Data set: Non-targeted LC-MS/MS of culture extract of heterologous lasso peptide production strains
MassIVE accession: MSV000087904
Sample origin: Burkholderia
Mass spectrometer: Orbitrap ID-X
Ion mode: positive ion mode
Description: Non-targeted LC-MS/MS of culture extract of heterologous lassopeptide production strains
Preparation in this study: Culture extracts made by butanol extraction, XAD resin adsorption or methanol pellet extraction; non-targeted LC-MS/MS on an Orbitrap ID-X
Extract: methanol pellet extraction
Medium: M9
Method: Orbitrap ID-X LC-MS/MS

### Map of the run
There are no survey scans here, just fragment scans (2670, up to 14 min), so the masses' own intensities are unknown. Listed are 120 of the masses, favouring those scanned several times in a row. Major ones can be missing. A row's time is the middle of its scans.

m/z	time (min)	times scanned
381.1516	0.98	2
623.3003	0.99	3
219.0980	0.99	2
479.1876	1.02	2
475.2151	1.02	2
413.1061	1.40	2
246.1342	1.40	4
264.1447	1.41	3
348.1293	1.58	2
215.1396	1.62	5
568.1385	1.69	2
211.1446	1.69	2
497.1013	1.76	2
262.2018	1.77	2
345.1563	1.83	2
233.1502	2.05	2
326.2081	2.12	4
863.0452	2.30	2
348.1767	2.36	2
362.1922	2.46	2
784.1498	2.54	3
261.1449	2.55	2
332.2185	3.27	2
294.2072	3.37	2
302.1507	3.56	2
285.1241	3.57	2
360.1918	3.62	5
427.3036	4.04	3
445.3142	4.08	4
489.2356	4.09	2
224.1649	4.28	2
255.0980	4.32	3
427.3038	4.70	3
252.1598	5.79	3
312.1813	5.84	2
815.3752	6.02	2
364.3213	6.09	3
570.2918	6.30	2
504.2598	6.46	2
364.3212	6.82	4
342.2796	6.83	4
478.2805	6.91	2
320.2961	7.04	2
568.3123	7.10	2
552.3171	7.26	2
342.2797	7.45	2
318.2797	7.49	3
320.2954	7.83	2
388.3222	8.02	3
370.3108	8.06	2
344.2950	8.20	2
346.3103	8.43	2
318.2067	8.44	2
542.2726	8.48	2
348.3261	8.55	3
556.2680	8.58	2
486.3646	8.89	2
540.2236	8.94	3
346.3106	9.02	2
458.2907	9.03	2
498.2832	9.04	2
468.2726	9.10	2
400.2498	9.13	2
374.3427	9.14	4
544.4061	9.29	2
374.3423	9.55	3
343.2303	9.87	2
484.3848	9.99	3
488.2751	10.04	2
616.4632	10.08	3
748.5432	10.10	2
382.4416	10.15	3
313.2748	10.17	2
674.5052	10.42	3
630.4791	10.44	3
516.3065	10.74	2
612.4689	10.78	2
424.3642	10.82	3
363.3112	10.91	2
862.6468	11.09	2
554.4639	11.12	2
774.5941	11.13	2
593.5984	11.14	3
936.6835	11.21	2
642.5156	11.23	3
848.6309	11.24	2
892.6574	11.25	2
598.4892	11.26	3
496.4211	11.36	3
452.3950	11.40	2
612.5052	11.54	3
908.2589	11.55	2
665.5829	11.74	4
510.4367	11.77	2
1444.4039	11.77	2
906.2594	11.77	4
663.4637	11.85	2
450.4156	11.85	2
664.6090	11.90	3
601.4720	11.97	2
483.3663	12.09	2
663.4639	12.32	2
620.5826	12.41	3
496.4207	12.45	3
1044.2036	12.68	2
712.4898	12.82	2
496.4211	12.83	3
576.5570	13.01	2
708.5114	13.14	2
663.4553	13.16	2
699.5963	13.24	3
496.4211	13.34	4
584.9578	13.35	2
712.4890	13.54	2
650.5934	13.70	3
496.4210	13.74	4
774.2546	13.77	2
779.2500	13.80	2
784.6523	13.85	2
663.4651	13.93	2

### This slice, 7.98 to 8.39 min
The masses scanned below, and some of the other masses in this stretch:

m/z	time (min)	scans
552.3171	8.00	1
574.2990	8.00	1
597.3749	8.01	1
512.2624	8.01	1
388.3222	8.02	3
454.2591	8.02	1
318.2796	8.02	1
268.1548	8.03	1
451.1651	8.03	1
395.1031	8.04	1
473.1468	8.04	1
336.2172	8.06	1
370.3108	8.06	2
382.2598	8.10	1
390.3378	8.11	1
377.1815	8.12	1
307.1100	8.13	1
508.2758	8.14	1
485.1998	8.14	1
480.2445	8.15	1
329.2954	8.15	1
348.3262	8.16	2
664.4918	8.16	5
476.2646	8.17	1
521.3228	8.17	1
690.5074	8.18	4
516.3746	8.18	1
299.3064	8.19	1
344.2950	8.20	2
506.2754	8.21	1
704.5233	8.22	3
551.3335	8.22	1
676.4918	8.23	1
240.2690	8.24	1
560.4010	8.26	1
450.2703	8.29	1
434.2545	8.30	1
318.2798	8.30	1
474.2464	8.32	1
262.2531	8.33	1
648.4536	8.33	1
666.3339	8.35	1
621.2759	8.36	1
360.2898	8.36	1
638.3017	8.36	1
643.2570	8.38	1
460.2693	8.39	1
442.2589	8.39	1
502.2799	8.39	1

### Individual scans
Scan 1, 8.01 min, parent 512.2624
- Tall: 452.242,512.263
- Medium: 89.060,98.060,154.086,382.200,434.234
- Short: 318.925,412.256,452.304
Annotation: C27H39NNaO7+; most likely C27H39NO7 as [M+Na]+. No structure assigned. Confidence 0.98.
Chance of each structure for C27H39NO7 [M+Na]+: C=C1CC2(CO2)C(O)C(C=CC(C)=CCC2OC(C)C(NC(=O)C=CC(C)OC(C)=O)CC2C)O1 0.21; CC(=O)OC(C)C=CC(=O)NC1CCC(CC=C(C)C=CC2OC3(CC3)CC3(CO3)C2O)OC1C 0.04; CC(=O)OC(C)C=CC(=O)NC1CC(C)C(C(O)C=C(C)C=CC2CC3(C=C(C)O2)CO3)OC1C (in silico) 0.03; CC(=O)OC(C)C=CC(=O)NC1CC(C)C(CC=C(C)C=CC2CC3(CO3)CC3(CO3)O2)OC1C (in silico) 0.03; something else 0.69
Peak assignments: 512.263 = precursor; 434.234 = C27H32NO4+; 154.086 = C8H12NO2+; 98.060 = C5H8NO+

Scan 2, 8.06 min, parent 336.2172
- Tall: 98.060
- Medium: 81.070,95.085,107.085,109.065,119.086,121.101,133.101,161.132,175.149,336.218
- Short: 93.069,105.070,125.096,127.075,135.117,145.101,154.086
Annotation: The ion is C19H30NO4+. Confidence 0.98.
Peak assignments: 336.218 = precursor; 175.149 = C13H19+; 161.132 = C12H17+; 154.086 = C8H12NO2+; 145.101 = C11H13+; 135.117 = C10H15+; 133.101 = C10H13+; 127.075 = C7H11O2+; 125.096 = C8H13O+; 121.101 = C9H13+; 119.086 = C9H11+; 109.065 = C7H9O+; 107.085 = C8H11+; 105.070 = C8H9+; 98.060 = C5H8NO+; 95.085 = C7H11+; 93.069 = C7H9+; 81.070 = C6H9+

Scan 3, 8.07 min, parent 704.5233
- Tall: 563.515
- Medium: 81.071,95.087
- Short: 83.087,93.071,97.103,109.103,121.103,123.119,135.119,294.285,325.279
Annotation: The ion is C38H75NO8P+. Confidence 0.91. Likely class: Glycerophospholipids.
Peak assignments: 563.515 = C33H72O4P+

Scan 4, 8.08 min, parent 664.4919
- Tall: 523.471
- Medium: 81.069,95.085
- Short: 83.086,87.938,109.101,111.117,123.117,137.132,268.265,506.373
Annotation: [M+H]+ of PE 30:0, C35H70NO8P (rule-based lipid annotation).
Peak assignments: 523.471 = C33H63O4+; 109.101 = C8H13+; 95.085 = C7H11+; 81.069 = C6H9+

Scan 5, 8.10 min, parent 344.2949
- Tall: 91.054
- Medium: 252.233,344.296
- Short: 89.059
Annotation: The ion is C23H38NO+. Confidence 1.00.
Peak assignments: 344.296 = precursor; 252.233 = C16H30NO+ loss of C7H8; 91.054 = C7H7+

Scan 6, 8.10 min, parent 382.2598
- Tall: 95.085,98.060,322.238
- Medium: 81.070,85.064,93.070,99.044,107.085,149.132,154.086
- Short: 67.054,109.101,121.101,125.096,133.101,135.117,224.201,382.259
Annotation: C21H36NO5+; most likely C21H35NO5 as [M+H]+. No structure assigned. Confidence 0.83.
Peak assignments: 382.259 = precursor; 322.238 = C19H32NO3+ loss of C2H4O2; 224.201 = C14H26NO+; 154.086 = C8H12NO2+; 149.132 = C11H17+; 135.117 = C10H15+; 133.101 = C10H13+; 125.096 = C8H13O+; 121.101 = C9H13+; 109.101 = C8H13+; 107.085 = C8H11+; 99.044 = C5H7O2+; 98.060 = C5H8NO+; 95.085 = C7H11+; 93.070 = C7H9+; 85.064 = C5H9O+; 81.070 = C6H9+; 67.054 = C5H7+

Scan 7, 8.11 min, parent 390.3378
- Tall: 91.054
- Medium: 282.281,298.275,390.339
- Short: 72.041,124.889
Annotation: The ion is C25H44NO2+. Confidence 0.98.
Chance of each structure for C25H44NO2 [M]+: benzyl-bis(2-hydroxyethyl)-[(E)-tetradec-1-enyl]azanium, CCCCCCCCCCCCC=C[N+](CCO)(CCO)Cc1ccccc1 0.16; C[N+](C)(CCCCCCCCCCCCCCCC(=O)O)Cc1ccccc1 (in silico) 0.14; something else 0.70
Peak assignments: 390.339 = precursor; 298.275 = C18H36NO2+ loss of C7H8; 91.054 = C7H7+

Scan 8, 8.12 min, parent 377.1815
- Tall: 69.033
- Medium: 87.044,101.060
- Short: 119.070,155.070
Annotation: The ion is C17H29O9+. Confidence 0.98. Likely class: Carboxylic acids and derivatives.
Peak assignments: 119.070 = C5H11O3+; 101.060 = C5H9O2+; 87.044 = C4H7O2+; 69.033 = C4H5O+

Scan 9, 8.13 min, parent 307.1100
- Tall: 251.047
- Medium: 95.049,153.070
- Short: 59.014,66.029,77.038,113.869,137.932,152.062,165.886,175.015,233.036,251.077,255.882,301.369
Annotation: C16H20O4P+; most likely C16H19O4P as [M+H]+. No structure assigned. Confidence 0.95. Likely class: Organic phosphoric acids and derivatives.
Chance of each structure for C16H19O4P [M+H]+: butyl diphenyl phosphate, CCCCOP(=O)(Oc1ccccc1)Oc1ccccc1 0.37; butan-2-yl diphenyl phosphate, CCC(C)OP(=O)(Oc1ccccc1)Oc1ccccc1 0.06; something else 0.57
Peak assignments: 251.047 = C12H12O4P+ loss of C4H8; 233.036 = C12H10O3P+ loss of C4H10O; 153.070 = C12H9+; 95.049 = C6H7O+

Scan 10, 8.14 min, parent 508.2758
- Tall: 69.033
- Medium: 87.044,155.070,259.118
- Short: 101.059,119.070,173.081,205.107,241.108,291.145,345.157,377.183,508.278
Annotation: Ion formula probably C23H42NO11+. Confidence 0.61.
Chance of each structure for C23H38O11 [M+NH4]+: CCOC(=O)CC(C)OC(=O)CC(C)OC(=O)CC(C)OC(=O)CC(C)OC(=O)CC(C)OC (in silico) 0.13; something else 0.87
Peak assignments: 508.278 = precursor; 259.118 = C12H19O6+; 205.107 = C9H17O5+; 173.081 = C8H13O4+; 155.070 = C8H11O3+; 119.070 = C5H11O3+; 101.059 = C5H9O2+; 87.044 = C4H7O2+; 69.033 = C4H5O+

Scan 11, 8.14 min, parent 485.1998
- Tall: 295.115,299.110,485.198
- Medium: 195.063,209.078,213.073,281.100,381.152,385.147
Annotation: C21H34NaO11+; most likely C21H34O11 as [M+Na]+. No structure assigned. Confidence 1.00. Likely class: Carboxylic acids and derivatives.
Chance of each structure for C21H34O11 [M+Na]+: COC(=O)CC(C)OC(=O)CC(C)OC(=O)CC(C)OC(=O)CC(C)OC(=O)CC(C)O (in silico) 0.23; something else 0.77
Peak assignments: 485.198 = precursor; 385.147 = C16H26NaO9+; 381.152 = C17H26NaO8+; 299.110 = C12H20NaO7+; 295.115 = C13H20NaO6+; 281.100 = C12H18NaO6+; 213.073 = C8H14NaO5+; 209.078 = C9H14NaO4+; 195.063 = C8H12NaO4+

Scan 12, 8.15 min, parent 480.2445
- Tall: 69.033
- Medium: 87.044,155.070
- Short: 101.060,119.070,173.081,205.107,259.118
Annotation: Comes out with scan 11, and together they fit one molecule, C21H34O11, as [M+Na]+ there and [M+NH4]+ here. So this ion is probably C21H38NO11+.
Chance of each structure for C21H34O11 [M+NH4]+: COC(=O)CC(C)OC(=O)CC(C)OC(=O)CC(C)OC(=O)CC(C)OC(=O)CC(C)O (in silico) 0.20; something else 0.80
Peak assignments: 259.118 = C12H19O6+; 173.081 = C8H13O4+; 155.070 = C8H11O3+; 119.070 = C5H11O3+; 101.060 = C5H9O2+; 87.044 = C4H7O2+; 69.033 = C4H5O+

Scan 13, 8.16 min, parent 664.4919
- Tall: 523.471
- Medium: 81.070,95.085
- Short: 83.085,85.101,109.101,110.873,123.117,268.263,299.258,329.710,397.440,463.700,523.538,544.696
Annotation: PE 30:0, C35H70NO8P, [M+H]+; phosphatidylethanolamine by its class-specific fragments.
Peak assignments: 523.471 = C33H63O4+; 299.258 = C18H35O3+; 123.117 = C9H15+; 109.101 = C8H13+; 95.085 = C7H11+; 85.101 = C6H13+; 81.070 = C6H9+

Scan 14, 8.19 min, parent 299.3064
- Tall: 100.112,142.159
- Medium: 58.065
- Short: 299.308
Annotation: The ion is C18H39N2O+. Confidence 0.90.
Peak assignments: 299.308 = precursor; 142.159 = C9H20N+; 100.112 = C6H14N+; 58.065 = C3H8N+

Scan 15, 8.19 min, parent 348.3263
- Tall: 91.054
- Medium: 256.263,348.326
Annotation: C23H42NO+; most likely C23H42NO as [M]+. No structure assigned. Confidence 0.90. Likely class: Benzene and substituted derivatives.
Chance of each structure for C23H42NO [M]+: CCCCCCCCCCCCC(O)C[N+](C)(C)Cc1ccccc1 (in silico) 0.16; something else 0.84
Peak assignments: 348.326 = precursor; 256.263 = C16H34NO+ loss of C7H8; 91.054 = C7H7+

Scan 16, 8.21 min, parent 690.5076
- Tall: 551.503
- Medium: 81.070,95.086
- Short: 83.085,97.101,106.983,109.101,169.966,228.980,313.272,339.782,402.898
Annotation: The ion is C37H73NO8P+. Confidence 0.99.
Peak assignments: 551.503 = C35H67O4+; 109.101 = C8H13+; 97.101 = C7H13+; 95.086 = C7H11+; 83.085 = C6H11+; 81.070 = C6H9+

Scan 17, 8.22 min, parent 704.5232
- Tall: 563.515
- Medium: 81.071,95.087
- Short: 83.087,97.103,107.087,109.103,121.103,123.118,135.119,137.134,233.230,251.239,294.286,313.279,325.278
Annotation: The ion is C38H75NO8P+. Confidence 0.91. Likely class: Glycerophospholipids.
Peak assignments: 563.515 = C33H72O4P+

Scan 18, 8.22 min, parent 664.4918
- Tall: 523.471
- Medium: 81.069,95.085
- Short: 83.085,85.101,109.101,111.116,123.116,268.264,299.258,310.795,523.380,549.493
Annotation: phosphatidylethanolamine; PE 30:0; C35H70NO8P; [M+H]+.
Peak assignments: 523.471 = C33H63O4+; 268.264 = C17H34NO+; 123.116 = C9H15+; 109.101 = C8H13+; 95.085 = C7H11+; 83.085 = C6H11+; 81.069 = C6H9+

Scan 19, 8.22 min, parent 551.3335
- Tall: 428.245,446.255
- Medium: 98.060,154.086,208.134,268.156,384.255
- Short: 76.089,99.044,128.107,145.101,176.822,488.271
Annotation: C29H47N2O8+; most likely C29H43NO8 as [M+NH4]+. No structure assigned. Confidence 0.96.
Peak assignments: 384.255 = C27H32N2+•; 268.156 = C17H20N2O+•; 208.134 = C12H18NO2+; 154.086 = C8H12NO2+; 145.101 = C11H13+; 128.107 = C7H14NO+; 99.044 = C5H7O2+; 98.060 = C5H8NO+

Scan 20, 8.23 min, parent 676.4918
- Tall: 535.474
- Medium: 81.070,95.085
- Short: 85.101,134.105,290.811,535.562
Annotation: PE 31:1, C36H70NO8P, [M+H]+; phosphatidylethanolamine by its class-specific fragments.
Peak assignments: 535.474 = C34H63O4+; 95.085 = C7H11+; 85.101 = C6H13+; 81.070 = C6H9+

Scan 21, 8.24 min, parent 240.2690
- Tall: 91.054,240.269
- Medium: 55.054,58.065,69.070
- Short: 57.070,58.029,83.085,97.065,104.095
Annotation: The ion is C16H34N+.

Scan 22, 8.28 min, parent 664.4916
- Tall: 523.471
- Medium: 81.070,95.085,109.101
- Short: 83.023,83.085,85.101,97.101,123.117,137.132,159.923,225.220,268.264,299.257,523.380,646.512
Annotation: Level 3: PE 30:0 | C35H70NO8P | [M+H]+.
Peak assignments: 523.471 = C33H63O4+; 268.264 = C17H34NO+; 123.117 = C9H15+; 109.101 = C8H13+; 95.085 = C7H11+; 83.085 = C6H11+; 81.070 = C6H9+

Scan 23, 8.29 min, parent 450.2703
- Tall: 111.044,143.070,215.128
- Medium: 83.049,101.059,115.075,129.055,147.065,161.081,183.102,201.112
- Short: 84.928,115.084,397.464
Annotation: C21H40NO9+; most likely C21H36O9 as [M+NH4]+. No structure assigned. Confidence 0.98.
Peak assignments: 215.128 = C11H19O4+; 201.112 = C10H17O4+; 183.102 = C10H15O3+; 161.081 = C7H13O4+; 147.065 = C6H11O4+; 143.070 = C7H11O3+; 129.055 = C6H9O3+; 115.075 = C6H11O2+; 111.044 = C6H7O2+; 101.059 = C5H9O2+; 83.049 = C5H7O+

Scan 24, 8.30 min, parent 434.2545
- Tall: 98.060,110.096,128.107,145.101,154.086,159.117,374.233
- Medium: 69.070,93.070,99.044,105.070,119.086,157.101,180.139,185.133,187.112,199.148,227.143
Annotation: C24H36NO6+; most likely C24H35NO6 as [M+H]+. No structure assigned. Confidence 0.80.
Chance of each structure for C24H35NO6 [M+H]+: CC(=O)OC(C)C=CC(=O)NC1CC(C)C(CC=C(C)C=CC2CCC(=O)O2)OC1C (in silico) 0.12; something else 0.88
Peak assignments: 374.233 = C22H32NO4+ loss of C2H4O2; 227.143 = C16H19O+; 199.148 = C15H19+; 187.112 = C13H15O+; 185.133 = C14H17+; 180.139 = C11H18NO+; 159.117 = C12H15+; 157.101 = C12H13+; 154.086 = C8H12NO2+; 145.101 = C11H13+; 128.107 = C7H14NO+; 119.086 = C9H11+; 110.096 = C7H12N+; 105.070 = C8H9+; 99.044 = C5H7O2+; 98.060 = C5H8NO+; 93.070 = C7H9+; 69.070 = C5H9+

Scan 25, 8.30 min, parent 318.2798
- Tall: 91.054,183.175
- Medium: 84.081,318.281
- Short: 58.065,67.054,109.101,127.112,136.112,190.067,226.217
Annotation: The ion is C21H36NO+. Confidence 1.00. Likely class: Benzene and substituted derivatives.
Peak assignments: 318.281 = precursor; 226.217 = C14H28NO+ loss of C7H8; 183.175 = C12H23O+; 136.112 = C9H14N+; 127.112 = C8H15O+; 109.101 = C8H13+; 91.054 = C7H7+; 84.081 = C5H10N+; 67.054 = C5H7+; 58.065 = C3H8N+

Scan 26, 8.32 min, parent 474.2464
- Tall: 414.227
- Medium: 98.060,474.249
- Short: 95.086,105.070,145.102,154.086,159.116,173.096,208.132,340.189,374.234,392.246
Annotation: Small ions: 154.086 C8H12NO2+, 98.060 C5H8NO+, 95.086 C7H11+.

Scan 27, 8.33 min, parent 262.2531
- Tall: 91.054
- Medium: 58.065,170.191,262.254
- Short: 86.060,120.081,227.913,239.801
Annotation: The ion is C18H32N+. Confidence 1.00.
Peak assignments: 262.254 = precursor; 170.191 = C11H24N+ loss of C7H8; 91.054 = C7H7+; 58.065 = C3H8N+

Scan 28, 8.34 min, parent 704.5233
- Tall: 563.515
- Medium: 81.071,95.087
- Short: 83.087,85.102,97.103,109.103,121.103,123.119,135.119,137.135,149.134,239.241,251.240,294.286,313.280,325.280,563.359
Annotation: The ion is C38H75NO8P+. Confidence 0.91. Likely class: Glycerophospholipids.
Peak assignments: 563.515 = C33H72O4P+

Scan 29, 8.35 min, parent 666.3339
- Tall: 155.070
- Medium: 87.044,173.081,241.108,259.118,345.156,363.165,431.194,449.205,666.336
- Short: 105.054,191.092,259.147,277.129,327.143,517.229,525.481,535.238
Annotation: C30H52NO15+; most likely C30H48O15 as [M+NH4]+. No structure assigned. Confidence 0.97. Likely class: Carboxylic acids and derivatives.
Chance of each structure for C30H48O15 [M+NH4]+: CCOC(=O)CC(C)OC(=O)CC(C)OC(=O)CC(C)OC(=O)CC(C)OC(=O)CC(C)OC(=O)CC(C)OC(=O)CC(C)O (in silico) 0.14; something else 0.86
Peak assignments: 666.336 = precursor; 517.229 = C24H37O12+; 363.165 = C16H27O9+; 345.156 = C16H25O8+; 277.129 = C12H21O7+; 259.118 = C12H19O6+; 241.108 = C12H17O5+; 191.092 = C8H15O5+; 173.081 = C8H13O4+; 155.070 = C8H11O3+; 105.054 = C4H9O3+; 87.044 = C4H7O2+

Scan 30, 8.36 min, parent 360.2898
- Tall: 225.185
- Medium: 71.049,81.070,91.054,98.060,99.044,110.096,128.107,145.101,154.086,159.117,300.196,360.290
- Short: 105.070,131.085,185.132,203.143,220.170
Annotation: The ion is C23H38NO2+. Confidence 0.98.
Peak assignments: 360.290 = precursor; 225.185 = C14H25O2+; 220.170 = C14H22NO+; 203.143 = C14H19O+; 185.132 = C14H17+; 159.117 = C12H15+; 154.086 = C8H12NO2+; 145.101 = C11H13+; 131.085 = C10H11+; 128.107 = C7H14NO+; 110.096 = C7H12N+; 105.070 = C8H9+; 99.044 = C5H7O2+; 98.060 = C5H8NO+; 91.054 = C7H7+; 81.070 = C6H9+; 71.049 = C4H7O+

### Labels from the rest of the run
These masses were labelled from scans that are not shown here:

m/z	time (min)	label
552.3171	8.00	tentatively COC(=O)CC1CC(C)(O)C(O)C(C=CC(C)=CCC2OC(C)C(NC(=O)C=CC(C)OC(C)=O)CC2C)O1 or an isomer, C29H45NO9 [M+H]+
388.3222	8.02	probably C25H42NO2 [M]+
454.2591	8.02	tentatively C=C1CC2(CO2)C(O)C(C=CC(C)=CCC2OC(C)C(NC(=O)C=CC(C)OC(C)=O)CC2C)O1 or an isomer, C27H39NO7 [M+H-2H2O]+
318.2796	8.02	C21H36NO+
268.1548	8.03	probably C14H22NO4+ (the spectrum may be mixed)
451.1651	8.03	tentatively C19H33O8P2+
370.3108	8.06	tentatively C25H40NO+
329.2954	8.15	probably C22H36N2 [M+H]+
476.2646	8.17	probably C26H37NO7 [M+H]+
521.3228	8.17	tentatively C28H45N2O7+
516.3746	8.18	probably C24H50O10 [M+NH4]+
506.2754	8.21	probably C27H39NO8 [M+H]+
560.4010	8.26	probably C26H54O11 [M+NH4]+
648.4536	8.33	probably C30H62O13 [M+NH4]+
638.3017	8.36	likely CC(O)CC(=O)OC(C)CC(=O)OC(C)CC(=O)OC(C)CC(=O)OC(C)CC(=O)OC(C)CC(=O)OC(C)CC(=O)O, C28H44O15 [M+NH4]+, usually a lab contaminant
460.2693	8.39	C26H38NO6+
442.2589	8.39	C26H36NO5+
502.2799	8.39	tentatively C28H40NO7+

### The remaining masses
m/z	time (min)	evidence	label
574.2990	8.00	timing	probably [M+Na]+ of the molecule that gives 552.3171 (C29H45NO9)
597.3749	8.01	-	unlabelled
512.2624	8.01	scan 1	probably C27H39NO7 [M+Na]+
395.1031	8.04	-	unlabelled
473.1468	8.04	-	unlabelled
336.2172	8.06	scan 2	C19H30NO4+
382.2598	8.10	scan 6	probably C21H35NO5 [M+H]+
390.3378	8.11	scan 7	C25H44NO2+
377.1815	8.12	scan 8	C17H29O9+
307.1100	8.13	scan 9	probably C16H19O4P [M+H]+
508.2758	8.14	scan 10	tentatively C23H42NO11+
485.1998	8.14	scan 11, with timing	probably [M+Na]+ of the molecule that gives 480.2445 (C21H34O11)
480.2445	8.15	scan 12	probably C21H34O11 [M+NH4]+
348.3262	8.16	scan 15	probably C23H42NO [M]+
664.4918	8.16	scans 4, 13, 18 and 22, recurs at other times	PE 30:0, C35H70NO8P [M+H]+ (perhaps background, or a peak's tail)
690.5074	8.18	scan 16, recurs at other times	C37H73NO8P+ (perhaps background, or a peak's tail)
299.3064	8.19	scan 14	C18H39N2O+
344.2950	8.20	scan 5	C23H38NO+
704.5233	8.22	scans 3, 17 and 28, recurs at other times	C38H75NO8P+ (perhaps background, or a peak's tail)
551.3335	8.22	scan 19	probably C29H43NO8 [M+NH4]+
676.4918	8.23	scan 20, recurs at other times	PE 31:1, C36H70NO8P [M+H]+ (perhaps background, or a peak's tail)
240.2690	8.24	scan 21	probably C16H34N+
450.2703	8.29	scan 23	probably C21H36O9 [M+NH4]+
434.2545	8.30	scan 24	probably C24H35NO6 [M+H]+
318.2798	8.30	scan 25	C21H36NO+
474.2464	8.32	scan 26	unlabelled
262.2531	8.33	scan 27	C18H32N+
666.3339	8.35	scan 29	probably C30H48O15 [M+NH4]+
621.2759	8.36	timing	probably [M+H]+ of the molecule that gives 638.3017 (C28H44O15), usually a lab contaminant
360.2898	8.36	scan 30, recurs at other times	C23H38NO2+ (perhaps background, or a peak's tail)
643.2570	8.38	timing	probably [M+Na]+ of the molecule that gives 638.3017 (C28H44O15), usually a lab contaminant

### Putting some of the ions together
- At 8.00 min, 2 masses probably come from one molecule, tentatively COC(=O)CC1CC(C)(O)C(O)C(C=CC(C)=CCC2OC(C)C(NC(=O)C=CC(C)OC(C)=O)CC2C)O1 or an isomer (C29H45NO9): 552.3171 [M+H]+ and 574.2990 [M+Na]+.
- At 8.15 min, 2 masses probably come from one molecule, C21H34O11: 480.2445 [M+NH4]+ and 485.1998 [M+Na]+.
- At 8.36 min, 3 masses probably come from one molecule, likely CC(O)CC(=O)OC(C)CC(=O)OC(C)CC(=O)OC(C)CC(=O)OC(C)CC(=O)OC(C)CC(=O)OC(C)CC(=O)O (C28H44O15), usually a lab contaminant: 638.3017 [M+NH4]+, 621.2759 [M+H]+ and 643.2570 [M+Na]+.